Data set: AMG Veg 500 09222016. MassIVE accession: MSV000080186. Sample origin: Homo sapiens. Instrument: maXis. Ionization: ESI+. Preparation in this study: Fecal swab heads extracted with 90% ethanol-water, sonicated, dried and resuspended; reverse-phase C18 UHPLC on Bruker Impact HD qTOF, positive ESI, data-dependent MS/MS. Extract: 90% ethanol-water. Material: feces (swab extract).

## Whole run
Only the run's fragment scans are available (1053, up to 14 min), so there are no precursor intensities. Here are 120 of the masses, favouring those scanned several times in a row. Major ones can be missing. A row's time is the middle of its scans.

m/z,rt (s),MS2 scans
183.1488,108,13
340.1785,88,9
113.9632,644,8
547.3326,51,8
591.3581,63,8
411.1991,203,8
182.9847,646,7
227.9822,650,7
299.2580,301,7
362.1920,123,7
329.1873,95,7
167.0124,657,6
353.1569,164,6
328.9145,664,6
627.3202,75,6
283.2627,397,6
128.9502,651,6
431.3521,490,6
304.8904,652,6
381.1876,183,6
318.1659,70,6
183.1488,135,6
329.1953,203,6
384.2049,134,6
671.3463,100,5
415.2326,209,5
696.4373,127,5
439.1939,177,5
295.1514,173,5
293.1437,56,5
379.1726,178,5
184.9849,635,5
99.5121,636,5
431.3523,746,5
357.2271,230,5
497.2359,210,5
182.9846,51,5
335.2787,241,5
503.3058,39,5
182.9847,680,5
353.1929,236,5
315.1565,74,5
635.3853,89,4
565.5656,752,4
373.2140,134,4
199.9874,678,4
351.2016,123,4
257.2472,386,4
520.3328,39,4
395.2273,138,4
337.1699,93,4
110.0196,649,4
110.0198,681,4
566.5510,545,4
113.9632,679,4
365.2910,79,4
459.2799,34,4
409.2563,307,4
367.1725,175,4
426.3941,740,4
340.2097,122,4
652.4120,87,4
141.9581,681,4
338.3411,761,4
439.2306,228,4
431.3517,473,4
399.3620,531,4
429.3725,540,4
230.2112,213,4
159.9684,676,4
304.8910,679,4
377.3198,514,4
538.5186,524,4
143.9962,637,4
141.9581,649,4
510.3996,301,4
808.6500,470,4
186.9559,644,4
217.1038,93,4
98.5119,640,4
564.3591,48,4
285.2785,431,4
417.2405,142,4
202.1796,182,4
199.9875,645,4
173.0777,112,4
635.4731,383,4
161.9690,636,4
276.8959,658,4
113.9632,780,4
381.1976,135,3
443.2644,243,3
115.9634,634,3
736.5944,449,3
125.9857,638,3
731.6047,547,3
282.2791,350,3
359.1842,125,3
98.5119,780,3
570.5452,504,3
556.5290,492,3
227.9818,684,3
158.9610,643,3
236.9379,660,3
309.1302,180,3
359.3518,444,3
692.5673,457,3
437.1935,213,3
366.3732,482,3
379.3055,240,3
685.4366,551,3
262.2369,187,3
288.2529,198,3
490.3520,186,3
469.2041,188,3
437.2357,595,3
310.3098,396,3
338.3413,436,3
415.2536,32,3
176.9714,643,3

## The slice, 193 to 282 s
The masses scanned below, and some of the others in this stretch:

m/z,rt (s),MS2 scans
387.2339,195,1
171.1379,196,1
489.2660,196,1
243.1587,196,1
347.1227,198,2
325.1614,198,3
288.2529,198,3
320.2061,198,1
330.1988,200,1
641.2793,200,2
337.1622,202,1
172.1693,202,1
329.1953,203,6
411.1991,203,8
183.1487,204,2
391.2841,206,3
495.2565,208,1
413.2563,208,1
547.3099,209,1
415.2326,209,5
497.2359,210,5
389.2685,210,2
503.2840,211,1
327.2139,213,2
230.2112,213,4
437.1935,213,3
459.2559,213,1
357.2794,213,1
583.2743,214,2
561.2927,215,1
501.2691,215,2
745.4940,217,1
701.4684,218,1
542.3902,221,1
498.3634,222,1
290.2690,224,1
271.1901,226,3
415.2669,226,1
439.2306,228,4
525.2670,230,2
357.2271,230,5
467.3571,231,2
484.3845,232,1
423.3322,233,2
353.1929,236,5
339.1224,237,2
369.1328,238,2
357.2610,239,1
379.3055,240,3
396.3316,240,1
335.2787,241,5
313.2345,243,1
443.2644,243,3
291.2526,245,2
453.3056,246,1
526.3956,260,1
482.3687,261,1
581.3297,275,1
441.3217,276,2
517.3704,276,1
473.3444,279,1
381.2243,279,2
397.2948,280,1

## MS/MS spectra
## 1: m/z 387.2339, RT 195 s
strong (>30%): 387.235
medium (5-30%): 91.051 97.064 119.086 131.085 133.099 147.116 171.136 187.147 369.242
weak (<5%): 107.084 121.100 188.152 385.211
Low-mass fragments fit 147.116 C11H15+, 131.085 C10H11+. Formula: undetermined. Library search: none.

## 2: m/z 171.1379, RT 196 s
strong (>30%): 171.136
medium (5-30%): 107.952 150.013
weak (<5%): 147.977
Tentative composition C10H19O2+.

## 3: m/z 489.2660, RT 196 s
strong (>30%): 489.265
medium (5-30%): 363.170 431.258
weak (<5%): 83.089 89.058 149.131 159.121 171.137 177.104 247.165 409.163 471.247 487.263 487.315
Tentative composition C22H42NaO10+. A better scan would help confirm this.

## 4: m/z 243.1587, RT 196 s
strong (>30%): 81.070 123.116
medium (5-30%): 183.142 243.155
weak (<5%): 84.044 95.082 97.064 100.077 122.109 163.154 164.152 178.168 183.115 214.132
Ion C13H23O4+, likely [M+H]+ of C13H22O4; structure open. A better scan would help confirm this.
Peak formulas, by exact mass: m/z 81.070 C6H9+ loss of C7H14O4; m/z 123.116 C9H15+ loss of C4H8O4

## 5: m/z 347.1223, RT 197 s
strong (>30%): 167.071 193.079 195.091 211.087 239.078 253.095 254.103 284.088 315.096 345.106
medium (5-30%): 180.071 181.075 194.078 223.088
Tentatively Nifedipine, COC(=O)C1=C(C)NC(C)=C(C(=O)OC)C1c1ccccc1[N+](=O)[O-] (C17H18N2O6, [M+H]+).

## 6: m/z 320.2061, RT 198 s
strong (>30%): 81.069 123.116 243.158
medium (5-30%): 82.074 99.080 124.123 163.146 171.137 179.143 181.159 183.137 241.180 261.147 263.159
Ion C15H30NO6+, likely [M+NH4]+ of C15H26O6; structure open.
Peak formulas, by exact mass: m/z 81.069 C6H9+; m/z 99.080 C6H11O+; m/z 123.116 C9H15+ loss of C6H15NO6; m/z 171.137 C10H19O2+ loss of C5H11NO4; m/z 179.143 C12H19O+; m/z 183.137 C11H19O2+ loss of C4H11NO4; m/z 241.180 C14H25O3+ loss of CH5NO3; m/z 243.158 C13H23O4+ loss of C2H7NO2

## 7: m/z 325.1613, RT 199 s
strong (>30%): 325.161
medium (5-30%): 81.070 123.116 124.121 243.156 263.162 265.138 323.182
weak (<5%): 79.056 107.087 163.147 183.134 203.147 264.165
Comes out with scan 6, and together they fit one molecule, C15H26O6, as [M+NH4]+ there and [M+Na]+ here. So this ion is probably C15H26NaO6+.

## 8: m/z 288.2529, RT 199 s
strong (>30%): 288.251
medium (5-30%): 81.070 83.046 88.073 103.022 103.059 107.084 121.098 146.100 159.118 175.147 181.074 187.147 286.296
Tentative composition C16H34NO3+.

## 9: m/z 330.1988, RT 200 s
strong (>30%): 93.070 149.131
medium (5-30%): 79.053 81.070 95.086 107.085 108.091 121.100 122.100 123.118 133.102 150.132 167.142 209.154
Ion C17H29O6+, likely [M+H]+ of C17H28O6; structure open. Likely class: Carboxylic acids and derivatives. What was isolated is the M+1 isotope of that ion.

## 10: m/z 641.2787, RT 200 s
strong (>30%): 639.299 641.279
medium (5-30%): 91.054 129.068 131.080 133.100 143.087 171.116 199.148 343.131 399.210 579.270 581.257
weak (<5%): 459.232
Low-mass fragments fit 171.116 C13H15+, 133.100 C10H13+, 91.054 C7H7+. Formula: undetermined. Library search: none.

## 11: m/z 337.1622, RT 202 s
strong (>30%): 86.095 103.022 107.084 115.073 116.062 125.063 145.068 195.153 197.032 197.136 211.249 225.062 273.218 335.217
Formula: undetermined. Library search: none.

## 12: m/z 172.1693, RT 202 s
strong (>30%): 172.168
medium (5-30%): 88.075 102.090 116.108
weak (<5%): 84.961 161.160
Ion C10H22NO+, likely [M+H]+ of C10H21NO; structure open.
Peak formulas, by exact mass: m/z 88.075 C4H10NO+ loss of C6H12; m/z 102.090 C5H12NO+ loss of C5H10; m/z 172.168 C10H22NO+ (precursor)

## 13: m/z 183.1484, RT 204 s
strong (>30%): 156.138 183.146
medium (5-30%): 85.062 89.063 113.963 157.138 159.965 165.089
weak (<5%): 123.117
Tentative composition C10H19N2O+. A better scan would help confirm this.
Peak formulas, by exact mass: m/z 156.138 C9H18NO+ loss of HCN

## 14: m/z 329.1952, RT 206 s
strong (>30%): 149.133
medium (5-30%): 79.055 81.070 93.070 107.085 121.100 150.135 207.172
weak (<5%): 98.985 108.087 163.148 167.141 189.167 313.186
Ion C17H29O6+, likely [M+H]+ of C17H28O6; structure open. A better scan would help confirm this.
Peak formulas, by exact mass: m/z 79.055 C6H7+; m/z 81.070 C6H9+; m/z 93.070 C7H9+; m/z 107.085 C8H11+; m/z 121.100 C9H13+; m/z 149.133 C11H17+ loss of C6H12O6; m/z 163.148 C12H19+ loss of C5H10O6

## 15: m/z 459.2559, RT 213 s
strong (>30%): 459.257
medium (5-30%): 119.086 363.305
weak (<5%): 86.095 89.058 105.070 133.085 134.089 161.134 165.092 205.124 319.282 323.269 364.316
Low-mass fragments fit 119.086 C9H11+. Formula: undetermined. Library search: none.

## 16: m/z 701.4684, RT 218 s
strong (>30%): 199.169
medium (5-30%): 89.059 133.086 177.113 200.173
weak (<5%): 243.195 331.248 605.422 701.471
Ion formula C34H69O14+; adduct and structure open. Likely class: Fatty Acyls.
Peak formulas, by exact mass: m/z 89.059 C4H9O2+; m/z 133.086 C6H13O3+; m/z 199.169 C12H23O2+; m/z 701.471 C34H69O14+ (precursor)

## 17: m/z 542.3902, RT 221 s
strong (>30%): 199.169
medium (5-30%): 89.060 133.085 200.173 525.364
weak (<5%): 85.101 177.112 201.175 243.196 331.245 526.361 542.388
Likely CCCCCCCCCC(=O)OCCOCCOCCOCCOCCOCCOCCOCCO (C26H52O10, [M+NH4]+). Likely class: Fatty Acyls.
Peak formulas, by exact mass: m/z 89.060 C4H9O2+; m/z 133.085 C6H13O3+; m/z 199.169 C12H23O2+; m/z 542.388 C26H56NO10+ (precursor)
Chance of each structure for C26H52O10 [M+NH4]+: CCCCCCCCCC(=O)OCCOCCOCCOCCOCCOCCOCCOCCO (0.71); none of these (0.29)

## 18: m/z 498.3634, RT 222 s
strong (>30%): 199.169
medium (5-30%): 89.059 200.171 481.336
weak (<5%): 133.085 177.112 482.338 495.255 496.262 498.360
Likely CCCCCCCCCC(=O)OCCOCCOCCOCCOCCOCCOCCO (C24H48O9, [M+NH4]+). Likely class: Fatty Acyls.
Peak formulas, by exact mass: m/z 89.059 C4H9O2+; m/z 133.085 C6H13O3+; m/z 199.169 C12H23O2+; m/z 481.336 C24H49O9+ loss of NH3; m/z 498.360 C24H52NO9+ (precursor)
Chance of each structure for C24H48O9 [M+NH4]+: CCCCCCCCCC(=O)OCCOCCOCCOCCOCCOCCOCCO (0.72); none of these (0.28)

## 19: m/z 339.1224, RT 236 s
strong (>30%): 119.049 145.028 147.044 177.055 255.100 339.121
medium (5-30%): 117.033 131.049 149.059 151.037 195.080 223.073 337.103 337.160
[M+H]+, C20H18O5, COc1cc(C=CC(=O)CC(=O)C=Cc2ccc(O)cc2)ccc1O, Demethoxycurcumin [level 2]. Class: Phenylpropanoids and polyketides > Diarylheptanoids.
Peak formulas, by exact mass: m/z 117.033 C8H5O+; m/z 119.049 C8H7O+; m/z 131.049 C9H7O+; m/z 145.028 C9H5O2+ loss of C11H14O3; m/z 147.044 C9H7O2+ coumaroyl acylium; m/z 149.059 C9H9O2+ loss of C11H10O3; m/z 177.055 C10H9O3+ feruloyl acylium; m/z 195.080 C14H11O+ loss of C6H8O4; m/z 255.100 C16H15O3+ loss of C4H4O2; m/z 339.121 C20H19O5+ (precursor)

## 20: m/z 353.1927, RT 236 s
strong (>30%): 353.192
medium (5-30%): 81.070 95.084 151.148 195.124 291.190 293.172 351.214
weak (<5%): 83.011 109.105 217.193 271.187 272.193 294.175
Ion C17H30NaO6+, likely [M+Na]+ of C17H30O6; structure open.
Peak formulas, by exact mass: m/z 81.070 C6H9+; m/z 83.011 C2H4NaO2+; m/z 95.084 C7H11+; m/z 151.148 C11H19+; m/z 271.187 C13H28NaO4+ loss of C4H2O2; m/z 293.172 C15H26NaO4+ loss of C2H4O2; m/z 353.192 C17H30NaO6+ (precursor)
Chance of each structure for C17H30O6 [M+Na]+: CCCCCCCCC(OC(C)=O)C(COC(C)=O)OC(C)=O (in silico) (0.05); 2,2-bis(acetyloxymethyl)nonyl acetate, CCCCCCCC(COC(C)=O)(COC(C)=O)COC(C)=O (0.05); none of these (0.90)

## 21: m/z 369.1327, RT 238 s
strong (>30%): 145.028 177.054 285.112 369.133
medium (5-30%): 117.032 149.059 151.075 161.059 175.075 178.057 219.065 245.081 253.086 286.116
Neutral formula C21H20O6 ([M+H]+); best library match curcumin, SMILES C(=CC(=O)CC(=O)C=Cc1ccc(O)c(OC)c1)c1ccc(O)c(OC)c1. Could also be COc1cc(C=CC(=O)C=C(O)C=Cc2ccc(O)c(OC)c2)ccc1O. (Phenylpropanoids and polyketides > Diarylheptanoids).
Peak formulas, by exact mass: m/z 117.032 C8H5O+; m/z 145.028 C9H5O2+; m/z 149.059 C9H9O2+; m/z 151.075 C9H11O2+; m/z 161.059 C10H9O2+; m/z 175.075 C11H11O2+ loss of C10H10O4; m/z 177.054 C10H9O3+ loss of C11H12O3; m/z 219.065 C12H11O4+ loss of C9H10O2; m/z 245.081 C14H13O4+ loss of C7H8O2; m/z 253.086 C16H13O3+ loss of C5H8O3; m/z 285.112 C17H17O4+ loss of C4H4O2; m/z 369.133 C21H21O6+ (precursor)

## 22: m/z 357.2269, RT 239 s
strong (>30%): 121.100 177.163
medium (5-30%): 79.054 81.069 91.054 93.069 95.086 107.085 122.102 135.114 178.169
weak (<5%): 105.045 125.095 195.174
Ion C19H33O6+, likely [M+H]+ of C19H32O6; structure open.
Peak formulas, by exact mass: m/z 79.054 C6H7+; m/z 81.069 C6H9+; m/z 91.054 C7H7+; m/z 93.069 C7H9+; m/z 95.086 C7H11+; m/z 107.085 C8H11+; m/z 121.100 C9H13+; m/z 125.095 C8H13O+; m/z 177.163 C13H21+ loss of C6H12O6; m/z 195.174 C13H23O+ loss of C6H10O5

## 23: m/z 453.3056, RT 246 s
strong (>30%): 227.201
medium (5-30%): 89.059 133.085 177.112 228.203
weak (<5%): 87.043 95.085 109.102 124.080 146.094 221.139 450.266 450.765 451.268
Low-mass fragments fit 133.085 C6H13O3+, 89.059 C4H9O2+. Often a marker: 133.085 (polyethylene glycol unit), 89.059 (polyethylene glycol unit); isomers are possible. Formula: undetermined. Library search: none.

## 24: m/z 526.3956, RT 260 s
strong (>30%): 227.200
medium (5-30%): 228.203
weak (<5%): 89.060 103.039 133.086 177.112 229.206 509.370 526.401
Likely CCCCCCCCCCCC(=O)OCCOCCOCCOCCOCCOCCOCCO or a close isomer (C26H52O9, [M+NH4]+). Likely class: Fatty Acyls.
Peak formulas, by exact mass: m/z 227.200 C14H27O2+

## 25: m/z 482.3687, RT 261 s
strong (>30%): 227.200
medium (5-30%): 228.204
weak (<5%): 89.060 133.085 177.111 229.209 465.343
Likely CCCCCCCCCCCC(=O)OCCOCCOCCOCCOCCOCCO or a close isomer (C24H48O8, [M+NH4]+). Likely class: Fatty Acyls.
Peak formulas, by exact mass: m/z 227.200 C14H27O2+

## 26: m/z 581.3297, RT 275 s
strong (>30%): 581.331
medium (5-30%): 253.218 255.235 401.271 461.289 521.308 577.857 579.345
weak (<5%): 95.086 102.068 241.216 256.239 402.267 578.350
Tentative composition C26H54NaO10S+. This spectrum alone may not be enough to confirm it.

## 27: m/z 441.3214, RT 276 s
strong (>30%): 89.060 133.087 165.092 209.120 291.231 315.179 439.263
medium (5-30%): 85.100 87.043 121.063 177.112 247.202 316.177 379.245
Ion formula C25H45O6+; adduct and structure open. A better scan would help confirm this.

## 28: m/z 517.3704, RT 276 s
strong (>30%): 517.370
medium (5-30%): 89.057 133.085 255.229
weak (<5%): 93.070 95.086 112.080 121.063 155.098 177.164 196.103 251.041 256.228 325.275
Ion formula C26H54NaO8+; adduct and structure open. Another ion of the same compound would help confirm this.

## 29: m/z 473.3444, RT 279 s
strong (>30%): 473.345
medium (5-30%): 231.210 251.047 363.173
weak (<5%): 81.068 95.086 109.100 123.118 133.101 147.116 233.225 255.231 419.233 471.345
Low-mass fragments fit 147.116 C11H15+, 133.101 C10H13+, 109.100 C8H13+, 95.086 C7H11+. Formula: undetermined. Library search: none.

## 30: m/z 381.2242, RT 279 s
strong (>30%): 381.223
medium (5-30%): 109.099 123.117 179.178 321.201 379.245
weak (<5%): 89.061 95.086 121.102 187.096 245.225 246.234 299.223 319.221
Tentative composition C19H34NaO6+.

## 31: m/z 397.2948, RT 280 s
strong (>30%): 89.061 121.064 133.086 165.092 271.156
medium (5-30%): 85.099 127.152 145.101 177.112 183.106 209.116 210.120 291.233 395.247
Ion formula C23H41O5+; adduct and structure open. A better scan would help confirm this.

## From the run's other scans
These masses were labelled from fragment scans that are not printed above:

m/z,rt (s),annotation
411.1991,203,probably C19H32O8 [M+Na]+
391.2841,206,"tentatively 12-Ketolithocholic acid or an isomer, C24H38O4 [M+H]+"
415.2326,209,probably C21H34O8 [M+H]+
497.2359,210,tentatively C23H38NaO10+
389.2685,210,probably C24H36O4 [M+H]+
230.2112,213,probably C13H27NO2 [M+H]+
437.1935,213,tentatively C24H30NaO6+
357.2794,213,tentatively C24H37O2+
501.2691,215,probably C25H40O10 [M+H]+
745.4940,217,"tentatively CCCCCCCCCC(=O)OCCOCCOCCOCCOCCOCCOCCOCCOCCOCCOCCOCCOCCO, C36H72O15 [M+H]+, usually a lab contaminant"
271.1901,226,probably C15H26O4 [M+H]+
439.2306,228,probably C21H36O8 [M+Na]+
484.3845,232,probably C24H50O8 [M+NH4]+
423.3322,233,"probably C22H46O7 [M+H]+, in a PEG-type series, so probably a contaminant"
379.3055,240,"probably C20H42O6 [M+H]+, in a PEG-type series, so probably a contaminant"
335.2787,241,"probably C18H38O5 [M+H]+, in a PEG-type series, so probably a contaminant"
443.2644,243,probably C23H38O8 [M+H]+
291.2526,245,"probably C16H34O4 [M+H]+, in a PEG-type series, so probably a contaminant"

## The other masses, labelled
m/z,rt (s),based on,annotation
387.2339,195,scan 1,not assigned
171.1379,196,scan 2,tentatively C10H19O2+
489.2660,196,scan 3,tentatively C22H42NaO10+
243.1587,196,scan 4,probably C13H22O4 [M+H]+
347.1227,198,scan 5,"tentatively Nifedipine, C17H18N2O6 [M+H]+"
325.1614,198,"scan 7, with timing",probably [M+Na]+ of the molecule that gives 320.2061 (C15H26O6)
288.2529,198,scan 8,tentatively C16H34NO3+
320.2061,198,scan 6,probably C15H26O6 [M+NH4]+
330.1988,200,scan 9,perhaps an isotope peak of C17H29O6+
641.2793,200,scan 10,not assigned
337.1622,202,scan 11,not assigned
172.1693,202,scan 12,probably C10H21NO [M+H]+
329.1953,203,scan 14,probably C17H28O6 [M+H]+
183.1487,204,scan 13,tentatively C10H19N2O+
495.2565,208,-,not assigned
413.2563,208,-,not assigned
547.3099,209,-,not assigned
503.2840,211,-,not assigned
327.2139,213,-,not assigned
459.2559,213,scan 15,not assigned
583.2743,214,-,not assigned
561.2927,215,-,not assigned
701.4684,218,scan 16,C34H69O14+
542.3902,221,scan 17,"likely CCCCCCCCCC(=O)OCCOCCOCCOCCOCCOCCOCCOCCO, C26H52O10 [M+NH4]+, usually a lab contaminant"
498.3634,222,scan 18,"likely CCCCCCCCCC(=O)OCCOCCOCCOCCOCCOCCOCCO, C24H48O9 [M+NH4]+, usually a lab contaminant"
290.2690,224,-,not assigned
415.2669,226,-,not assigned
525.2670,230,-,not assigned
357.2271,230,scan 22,probably C19H32O6 [M+H]+
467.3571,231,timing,probably [M+H]+ of the molecule that gives 484.3845 (C24H50O8)
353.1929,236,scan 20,probably C17H30O6 [M+Na]+
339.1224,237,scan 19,"putatively Demethoxycurcumin, C20H18O5 [M+H]+"
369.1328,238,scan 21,"putatively curcumin or an isomer, C21H20O6 [M+H]+"
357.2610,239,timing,"probably [M+Na]+ of the molecule that gives 335.2787 (C18H38O5), in a PEG-type series, so probably a contaminant"
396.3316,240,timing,"probably [M+NH4]+ of the molecule that gives 379.3055 (C20H42O6), in a PEG-type series, so probably a contaminant"
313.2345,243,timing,"probably [M+Na]+ of the molecule that gives 291.2526 (C16H34O4), in a PEG-type series, so probably a contaminant"
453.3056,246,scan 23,not assigned
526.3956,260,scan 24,"likely CCCCCCCCCCCC(=O)OCCOCCOCCOCCOCCOCCOCCO or an isomer, C26H52O9 [M+NH4]+, usually a lab contaminant"
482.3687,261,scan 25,"likely CCCCCCCCCCCC(=O)OCCOCCOCCOCCOCCOCCO or an isomer, C24H48O8 [M+NH4]+, usually a lab contaminant"
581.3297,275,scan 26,tentatively C26H54NaO10S+
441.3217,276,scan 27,probably C25H45O6+
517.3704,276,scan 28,probably C26H54NaO8+
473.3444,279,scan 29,not assigned
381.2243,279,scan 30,tentatively C19H34NaO6+
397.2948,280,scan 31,probably C23H41O5+

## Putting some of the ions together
- At 198 s, 2 masses probably come from one molecule, C15H26O6: 320.2061 [M+NH4]+ and 325.1614 [M+Na]+.
- At 232 s, 2 masses probably come from one molecule, C24H50O8: 484.3845 [M+NH4]+ and 467.3571 [M+H]+.
- At 240 s, 2 masses probably come from one molecule, C20H42O6, in a PEG-type series, so probably a contaminant: 379.3055 [M+H]+ and 396.3316 [M+NH4]+.
- At 241 s, 2 masses probably come from one molecule, C18H38O5, in a PEG-type series, so probably a contaminant: 335.2787 [M+H]+ and 357.2610 [M+Na]+.
- At 245 s, 2 masses probably come from one molecule, C16H34O4, in a PEG-type series, so probably a contaminant: 291.2526 [M+H]+ and 313.2345 [M+Na]+.